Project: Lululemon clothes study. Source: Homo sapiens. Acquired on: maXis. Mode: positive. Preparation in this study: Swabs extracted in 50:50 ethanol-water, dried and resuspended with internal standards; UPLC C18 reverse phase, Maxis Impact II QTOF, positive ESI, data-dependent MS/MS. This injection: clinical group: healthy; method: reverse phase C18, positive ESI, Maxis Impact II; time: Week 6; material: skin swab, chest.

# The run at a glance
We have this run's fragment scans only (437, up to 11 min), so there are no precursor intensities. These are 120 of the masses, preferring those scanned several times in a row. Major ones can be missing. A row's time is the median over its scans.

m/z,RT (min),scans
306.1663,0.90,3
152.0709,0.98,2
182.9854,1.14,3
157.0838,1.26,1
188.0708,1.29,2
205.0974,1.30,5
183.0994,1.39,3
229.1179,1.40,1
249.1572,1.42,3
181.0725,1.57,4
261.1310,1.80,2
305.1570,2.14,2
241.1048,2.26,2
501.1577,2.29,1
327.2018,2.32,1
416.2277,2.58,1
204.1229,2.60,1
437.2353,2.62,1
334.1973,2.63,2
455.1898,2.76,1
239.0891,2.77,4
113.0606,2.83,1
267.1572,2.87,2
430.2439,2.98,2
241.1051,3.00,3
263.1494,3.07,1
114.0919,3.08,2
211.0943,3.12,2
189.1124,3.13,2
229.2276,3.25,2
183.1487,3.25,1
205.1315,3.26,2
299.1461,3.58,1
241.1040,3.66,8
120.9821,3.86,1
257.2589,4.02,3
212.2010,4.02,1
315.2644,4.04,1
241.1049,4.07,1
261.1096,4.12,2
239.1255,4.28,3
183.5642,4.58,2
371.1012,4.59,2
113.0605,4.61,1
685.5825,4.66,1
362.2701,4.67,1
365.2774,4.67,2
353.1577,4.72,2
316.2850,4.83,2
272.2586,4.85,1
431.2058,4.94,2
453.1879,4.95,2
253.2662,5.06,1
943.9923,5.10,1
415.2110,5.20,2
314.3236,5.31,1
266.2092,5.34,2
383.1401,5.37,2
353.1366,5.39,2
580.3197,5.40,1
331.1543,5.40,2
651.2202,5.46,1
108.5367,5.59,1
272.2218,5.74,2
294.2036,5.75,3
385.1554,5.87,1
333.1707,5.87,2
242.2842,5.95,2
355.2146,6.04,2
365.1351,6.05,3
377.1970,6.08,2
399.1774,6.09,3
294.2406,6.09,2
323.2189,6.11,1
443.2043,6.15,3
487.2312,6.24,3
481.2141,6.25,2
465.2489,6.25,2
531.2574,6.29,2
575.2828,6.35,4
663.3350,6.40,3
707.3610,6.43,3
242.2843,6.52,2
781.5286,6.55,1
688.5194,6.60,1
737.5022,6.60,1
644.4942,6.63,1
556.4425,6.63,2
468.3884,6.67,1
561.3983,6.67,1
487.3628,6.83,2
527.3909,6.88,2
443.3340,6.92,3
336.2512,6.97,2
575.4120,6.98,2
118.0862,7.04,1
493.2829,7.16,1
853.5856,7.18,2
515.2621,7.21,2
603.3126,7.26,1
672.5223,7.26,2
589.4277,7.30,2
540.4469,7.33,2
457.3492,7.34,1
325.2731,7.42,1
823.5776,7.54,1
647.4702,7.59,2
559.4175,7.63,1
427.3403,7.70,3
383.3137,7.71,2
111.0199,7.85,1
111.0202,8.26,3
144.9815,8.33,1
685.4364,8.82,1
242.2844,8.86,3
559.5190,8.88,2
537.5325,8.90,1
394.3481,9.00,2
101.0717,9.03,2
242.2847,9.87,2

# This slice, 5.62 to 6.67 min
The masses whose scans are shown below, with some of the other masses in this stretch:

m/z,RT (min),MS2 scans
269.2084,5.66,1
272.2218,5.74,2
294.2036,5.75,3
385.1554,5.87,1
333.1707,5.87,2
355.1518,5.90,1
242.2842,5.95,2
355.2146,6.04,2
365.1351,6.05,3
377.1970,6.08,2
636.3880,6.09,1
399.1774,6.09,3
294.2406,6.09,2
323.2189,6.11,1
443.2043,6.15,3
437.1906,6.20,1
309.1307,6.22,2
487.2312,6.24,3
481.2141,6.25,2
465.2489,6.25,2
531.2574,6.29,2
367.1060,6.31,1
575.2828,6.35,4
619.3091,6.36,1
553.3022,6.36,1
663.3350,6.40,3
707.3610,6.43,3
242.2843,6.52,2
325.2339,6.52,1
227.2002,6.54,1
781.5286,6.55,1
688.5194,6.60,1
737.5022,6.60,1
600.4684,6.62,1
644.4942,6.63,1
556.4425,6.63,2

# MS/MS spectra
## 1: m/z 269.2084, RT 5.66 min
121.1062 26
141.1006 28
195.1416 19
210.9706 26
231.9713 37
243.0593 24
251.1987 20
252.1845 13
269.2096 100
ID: Best ion formula, uncertain: C16H29O3+. A better scan would help confirm this. Some main peaks are unassigned, so the spectrum may be mixed.

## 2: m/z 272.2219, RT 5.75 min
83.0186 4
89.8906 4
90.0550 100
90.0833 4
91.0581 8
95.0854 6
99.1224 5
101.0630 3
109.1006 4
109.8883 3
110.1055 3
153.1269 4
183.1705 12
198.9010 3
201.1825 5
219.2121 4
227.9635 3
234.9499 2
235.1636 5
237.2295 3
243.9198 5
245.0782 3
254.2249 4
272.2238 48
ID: Ion C15H30NO3+, likely [M+H]+ of C15H29NO3; structure open. A better scan would help confirm this.
Peak formulas, by exact mass:
- 272.2238 = precursor
- 153.1269 = C10H17O+
- 109.1006 = C8H13+
- 95.0854 = C7H11+
- 90.0550 = C3H8NO2+

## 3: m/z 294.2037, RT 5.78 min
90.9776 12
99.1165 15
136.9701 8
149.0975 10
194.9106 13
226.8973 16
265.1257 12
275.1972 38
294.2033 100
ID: Comes out with scan 2, and together they fit one molecule, C15H29NO3, as [M+H]+ there and [M+Na]+ here. That would make the ion C15H29NNaO3+.

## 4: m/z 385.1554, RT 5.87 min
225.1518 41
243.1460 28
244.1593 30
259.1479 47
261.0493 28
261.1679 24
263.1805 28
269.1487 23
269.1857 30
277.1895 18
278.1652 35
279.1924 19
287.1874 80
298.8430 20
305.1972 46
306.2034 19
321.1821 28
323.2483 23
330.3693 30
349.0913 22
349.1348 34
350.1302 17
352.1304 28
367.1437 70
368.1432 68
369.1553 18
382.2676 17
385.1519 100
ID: Precursor loses H2O to 367.1437, 2 H2O to 349.1348, SO3 to 305.1972. Formula: undetermined. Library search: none.

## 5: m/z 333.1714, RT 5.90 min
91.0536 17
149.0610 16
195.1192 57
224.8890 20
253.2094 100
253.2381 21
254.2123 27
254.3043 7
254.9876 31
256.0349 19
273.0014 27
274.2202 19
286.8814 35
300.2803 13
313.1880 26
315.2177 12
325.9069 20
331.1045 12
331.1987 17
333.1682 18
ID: Best ion formula, uncertain: C14H30NaO5S+. A better scan would help confirm this. Some main peaks are unassigned, so the spectrum may be mixed.

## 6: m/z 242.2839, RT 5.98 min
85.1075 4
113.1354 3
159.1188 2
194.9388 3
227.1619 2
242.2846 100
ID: Best ion formula, uncertain: C16H36N+.

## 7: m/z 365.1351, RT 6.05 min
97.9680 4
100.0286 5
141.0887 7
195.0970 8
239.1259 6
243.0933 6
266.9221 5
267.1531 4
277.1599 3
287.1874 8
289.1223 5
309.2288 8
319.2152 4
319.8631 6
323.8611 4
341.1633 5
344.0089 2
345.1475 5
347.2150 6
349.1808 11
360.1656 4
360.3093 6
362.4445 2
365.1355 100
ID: Ion formula C20H22NaO5+; adduct and structure open. Another ion of the same compound would help confirm this.

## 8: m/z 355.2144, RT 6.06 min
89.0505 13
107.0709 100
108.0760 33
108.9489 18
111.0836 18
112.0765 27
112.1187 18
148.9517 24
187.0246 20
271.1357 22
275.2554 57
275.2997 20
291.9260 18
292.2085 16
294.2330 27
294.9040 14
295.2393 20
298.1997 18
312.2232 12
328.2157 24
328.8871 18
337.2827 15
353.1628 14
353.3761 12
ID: Best ion formula, uncertain: C16H35O6S+. A better scan would help confirm this. Some main peaks are unassigned, so the spectrum may be mixed.

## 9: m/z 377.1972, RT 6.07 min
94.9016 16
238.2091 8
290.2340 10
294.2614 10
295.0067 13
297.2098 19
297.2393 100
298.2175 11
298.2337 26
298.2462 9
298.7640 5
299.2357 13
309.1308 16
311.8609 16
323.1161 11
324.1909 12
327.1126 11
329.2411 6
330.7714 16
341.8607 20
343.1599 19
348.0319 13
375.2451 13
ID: Best ion formula, uncertain: C16H34NaO6S+. A better scan would help confirm this.

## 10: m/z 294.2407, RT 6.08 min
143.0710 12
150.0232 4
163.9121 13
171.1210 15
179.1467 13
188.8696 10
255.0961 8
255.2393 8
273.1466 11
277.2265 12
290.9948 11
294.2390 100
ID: Ion formula C16H33NNaO2+; adduct and structure open. Another ion of the same compound would help confirm this.

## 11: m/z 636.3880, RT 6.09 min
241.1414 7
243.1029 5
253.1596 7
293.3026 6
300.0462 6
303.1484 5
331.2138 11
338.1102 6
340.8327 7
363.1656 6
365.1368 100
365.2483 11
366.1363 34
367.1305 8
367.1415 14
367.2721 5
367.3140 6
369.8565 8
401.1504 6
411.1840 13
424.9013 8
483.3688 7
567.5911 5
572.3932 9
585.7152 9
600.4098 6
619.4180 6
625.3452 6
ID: Tentative formulas, best first: C38H54NO7+, score 0.18. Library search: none.

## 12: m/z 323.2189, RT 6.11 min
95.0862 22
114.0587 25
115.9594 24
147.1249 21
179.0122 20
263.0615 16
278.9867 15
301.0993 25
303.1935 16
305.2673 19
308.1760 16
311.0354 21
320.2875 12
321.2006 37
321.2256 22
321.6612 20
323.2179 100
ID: Best ion formula, uncertain: C17H32NaO4+. Another ion of the same compound would help confirm this. Some main peaks are unassigned, so the spectrum may be mixed.

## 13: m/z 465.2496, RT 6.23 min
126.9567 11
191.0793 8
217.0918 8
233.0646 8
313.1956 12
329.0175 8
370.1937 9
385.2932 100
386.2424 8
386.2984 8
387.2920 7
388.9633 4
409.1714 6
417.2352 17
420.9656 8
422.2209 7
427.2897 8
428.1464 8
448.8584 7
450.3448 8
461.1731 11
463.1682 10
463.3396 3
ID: [M+Na]+ of C20H42O8S; a weak lead is CCCCCCCCCCCCOCCOCCOCCOCCOS(=O)(=O)O or something close to it. Class: Organic sulfuric acids and derivatives. Another ion of the same compound would help confirm this.
Peak formulas, by exact mass:
- 385.2932 = C20H42NaO5+
- 217.0918 = C10H17O3S+

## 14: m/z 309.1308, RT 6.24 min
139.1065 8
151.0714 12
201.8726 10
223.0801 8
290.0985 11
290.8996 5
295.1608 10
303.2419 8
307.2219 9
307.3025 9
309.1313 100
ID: Ion formula C14H22NaO6+; adduct and structure open. Another ion of the same compound would help confirm this.

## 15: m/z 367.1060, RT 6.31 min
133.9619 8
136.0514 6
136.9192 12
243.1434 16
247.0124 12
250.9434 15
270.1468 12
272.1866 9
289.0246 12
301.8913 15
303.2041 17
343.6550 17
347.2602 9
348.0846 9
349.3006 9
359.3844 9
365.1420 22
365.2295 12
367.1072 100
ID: Best ion formula, uncertain: C20H21ClNaO3+. Another ion of the same compound would help confirm this. Some main peaks are unassigned, so the spectrum may be mixed.

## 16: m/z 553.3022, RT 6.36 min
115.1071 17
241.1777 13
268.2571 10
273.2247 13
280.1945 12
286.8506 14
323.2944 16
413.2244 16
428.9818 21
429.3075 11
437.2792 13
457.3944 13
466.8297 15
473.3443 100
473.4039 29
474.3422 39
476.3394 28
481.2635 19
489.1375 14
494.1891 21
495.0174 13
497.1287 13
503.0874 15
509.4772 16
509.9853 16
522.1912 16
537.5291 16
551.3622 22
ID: Best ion formula, uncertain: C24H50NaO10S+. A better scan would help confirm this. Some main peaks are unassigned, so the spectrum may be mixed.

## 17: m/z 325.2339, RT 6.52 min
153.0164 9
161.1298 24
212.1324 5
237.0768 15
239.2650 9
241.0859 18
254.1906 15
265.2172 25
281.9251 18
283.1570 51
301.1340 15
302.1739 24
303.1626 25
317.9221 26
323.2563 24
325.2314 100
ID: Ion formula C17H34NaO4+; adduct and structure open. Another ion of the same compound would help confirm this. Some main peaks are unassigned, so the spectrum may be mixed.

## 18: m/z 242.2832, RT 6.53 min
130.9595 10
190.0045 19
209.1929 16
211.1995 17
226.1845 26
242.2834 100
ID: Best ion formula, uncertain: C16H36N+.

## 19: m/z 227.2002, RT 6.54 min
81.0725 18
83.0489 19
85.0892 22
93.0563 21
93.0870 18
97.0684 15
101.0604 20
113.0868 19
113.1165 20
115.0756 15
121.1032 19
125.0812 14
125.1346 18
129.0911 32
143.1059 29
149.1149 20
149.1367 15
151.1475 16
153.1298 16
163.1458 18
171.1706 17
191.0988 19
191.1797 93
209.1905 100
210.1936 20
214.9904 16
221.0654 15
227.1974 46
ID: Ion formula C14H27O2+; adduct and structure open.

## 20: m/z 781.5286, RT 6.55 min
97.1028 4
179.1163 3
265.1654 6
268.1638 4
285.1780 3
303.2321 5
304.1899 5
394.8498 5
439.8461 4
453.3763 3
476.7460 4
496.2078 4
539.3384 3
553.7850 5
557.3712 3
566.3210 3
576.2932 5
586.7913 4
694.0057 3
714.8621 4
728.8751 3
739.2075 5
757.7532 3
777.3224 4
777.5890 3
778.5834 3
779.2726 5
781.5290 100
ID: Best ion formula, uncertain: C38H78NaO14+. Another ion of the same compound would help confirm this.

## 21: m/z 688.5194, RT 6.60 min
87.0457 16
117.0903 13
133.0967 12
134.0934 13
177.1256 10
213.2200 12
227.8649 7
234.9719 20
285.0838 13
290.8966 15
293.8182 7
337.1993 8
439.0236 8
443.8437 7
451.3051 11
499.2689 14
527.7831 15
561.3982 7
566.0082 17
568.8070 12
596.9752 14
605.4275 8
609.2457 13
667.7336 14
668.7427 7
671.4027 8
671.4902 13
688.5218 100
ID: Best ion formula, uncertain: C34H74NO12+. A better scan would help confirm this.

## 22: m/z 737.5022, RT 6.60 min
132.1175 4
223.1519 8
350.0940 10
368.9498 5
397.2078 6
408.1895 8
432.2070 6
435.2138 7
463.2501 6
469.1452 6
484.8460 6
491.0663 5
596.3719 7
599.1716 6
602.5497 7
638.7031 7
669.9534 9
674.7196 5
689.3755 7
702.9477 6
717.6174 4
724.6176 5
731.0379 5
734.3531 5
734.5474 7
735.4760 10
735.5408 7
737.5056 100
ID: Best ion formula, uncertain: C36H74NaO13+. Another ion of the same compound would help confirm this.

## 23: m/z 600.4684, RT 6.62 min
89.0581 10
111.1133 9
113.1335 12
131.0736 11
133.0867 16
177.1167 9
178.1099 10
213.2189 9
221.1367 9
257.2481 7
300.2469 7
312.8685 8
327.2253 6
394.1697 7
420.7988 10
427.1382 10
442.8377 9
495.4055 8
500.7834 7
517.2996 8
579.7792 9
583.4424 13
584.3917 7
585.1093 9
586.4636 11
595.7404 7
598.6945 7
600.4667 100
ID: Ion formula C30H66NO10+; adduct and structure open.

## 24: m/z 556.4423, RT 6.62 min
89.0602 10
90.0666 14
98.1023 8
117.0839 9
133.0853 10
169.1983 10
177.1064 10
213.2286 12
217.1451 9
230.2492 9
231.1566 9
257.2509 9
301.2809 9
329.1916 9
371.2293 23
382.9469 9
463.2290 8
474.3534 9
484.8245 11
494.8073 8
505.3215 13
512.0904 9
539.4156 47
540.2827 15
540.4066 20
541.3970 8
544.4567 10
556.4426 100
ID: Best ion formula, uncertain: C28H62NO9+.

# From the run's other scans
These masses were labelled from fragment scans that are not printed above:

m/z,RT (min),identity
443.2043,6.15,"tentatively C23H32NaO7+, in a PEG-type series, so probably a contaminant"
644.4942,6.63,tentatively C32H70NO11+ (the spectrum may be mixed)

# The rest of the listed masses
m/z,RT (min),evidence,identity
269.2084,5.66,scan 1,tentatively C16H29O3+ (the spectrum may be mixed)
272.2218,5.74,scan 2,probably C15H29NO3 [M+H]+
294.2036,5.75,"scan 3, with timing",probably [M+Na]+ of the molecule that gives 272.2218 (C15H29NO3)
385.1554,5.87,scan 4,unknown
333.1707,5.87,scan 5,tentatively C14H30NaO5S+ (the spectrum may be mixed)
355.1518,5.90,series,"likely an ethoxylated polymer, one of a series with steps of C2H4O"
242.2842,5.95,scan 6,tentatively C16H36N+
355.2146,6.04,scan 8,tentatively C16H35O6S+ (the spectrum may be mixed)
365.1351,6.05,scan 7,probably C20H22NaO5+
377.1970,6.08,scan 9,tentatively C16H34NaO6S+
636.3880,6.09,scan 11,unknown
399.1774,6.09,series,"likely an ethoxylated polymer, one of a series with steps of C2H4O"
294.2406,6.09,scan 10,probably C16H33NNaO2+
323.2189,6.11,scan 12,tentatively C17H32NaO4+ (the spectrum may be mixed)
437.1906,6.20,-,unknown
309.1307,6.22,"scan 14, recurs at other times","probably C14H22NaO6+ (perhaps background, or a peak's tail)"
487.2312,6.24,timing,"probably [M+2Na-H]+ of the molecule that gives 465.2489 (tentatively CCCCCCCCCCCCOCCOCCOCCOCCOS(=O)(=O)O or an isomer), usually a lab contaminant"
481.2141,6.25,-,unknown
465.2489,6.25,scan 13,"tentatively CCCCCCCCCCCCOCCOCCOCCOCCOS(=O)(=O)O or an isomer, C20H42O8S [M+Na]+, usually a lab contaminant"
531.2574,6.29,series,"likely an ethoxylated polymer, one of a series with steps of C2H4O"
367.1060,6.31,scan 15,tentatively C20H21ClNaO3+ (the spectrum may be mixed)
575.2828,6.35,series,"likely an ethoxylated polymer, one of a series with steps of C2H4O"
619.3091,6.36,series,"likely an ethoxylated polymer, one of a series with steps of C2H4O"
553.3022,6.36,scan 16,tentatively C24H50NaO10S+ (the spectrum may be mixed)
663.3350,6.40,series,"likely an ethoxylated polymer, one of a series with steps of C2H4O"
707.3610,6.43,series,"likely an ethoxylated polymer, one of a series with steps of C2H4O"
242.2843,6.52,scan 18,tentatively C16H36N+
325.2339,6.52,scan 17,probably C17H34NaO4+ (the spectrum may be mixed)
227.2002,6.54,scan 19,probably C14H27O2+
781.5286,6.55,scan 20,tentatively C38H78NaO14+
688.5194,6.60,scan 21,tentatively C34H74NO12+
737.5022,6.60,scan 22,tentatively C36H74NaO13+
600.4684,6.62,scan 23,probably C30H66NO10+
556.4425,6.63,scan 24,tentatively C28H62NO9+

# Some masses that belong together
- At 5.74 min, 2 masses probably come from one molecule, C15H29NO3: 272.2218 [M+H]+ and 294.2036 [M+Na]+.
- At 6.25 min, 2 masses probably come from one molecule, tentatively CCCCCCCCCCCCOCCOCCOCCOCCOS(=O)(=O)O or an isomer (C20H42O8S), usually a lab contaminant: 465.2489 [M+Na]+ and 487.2312 [M+2Na-H]+.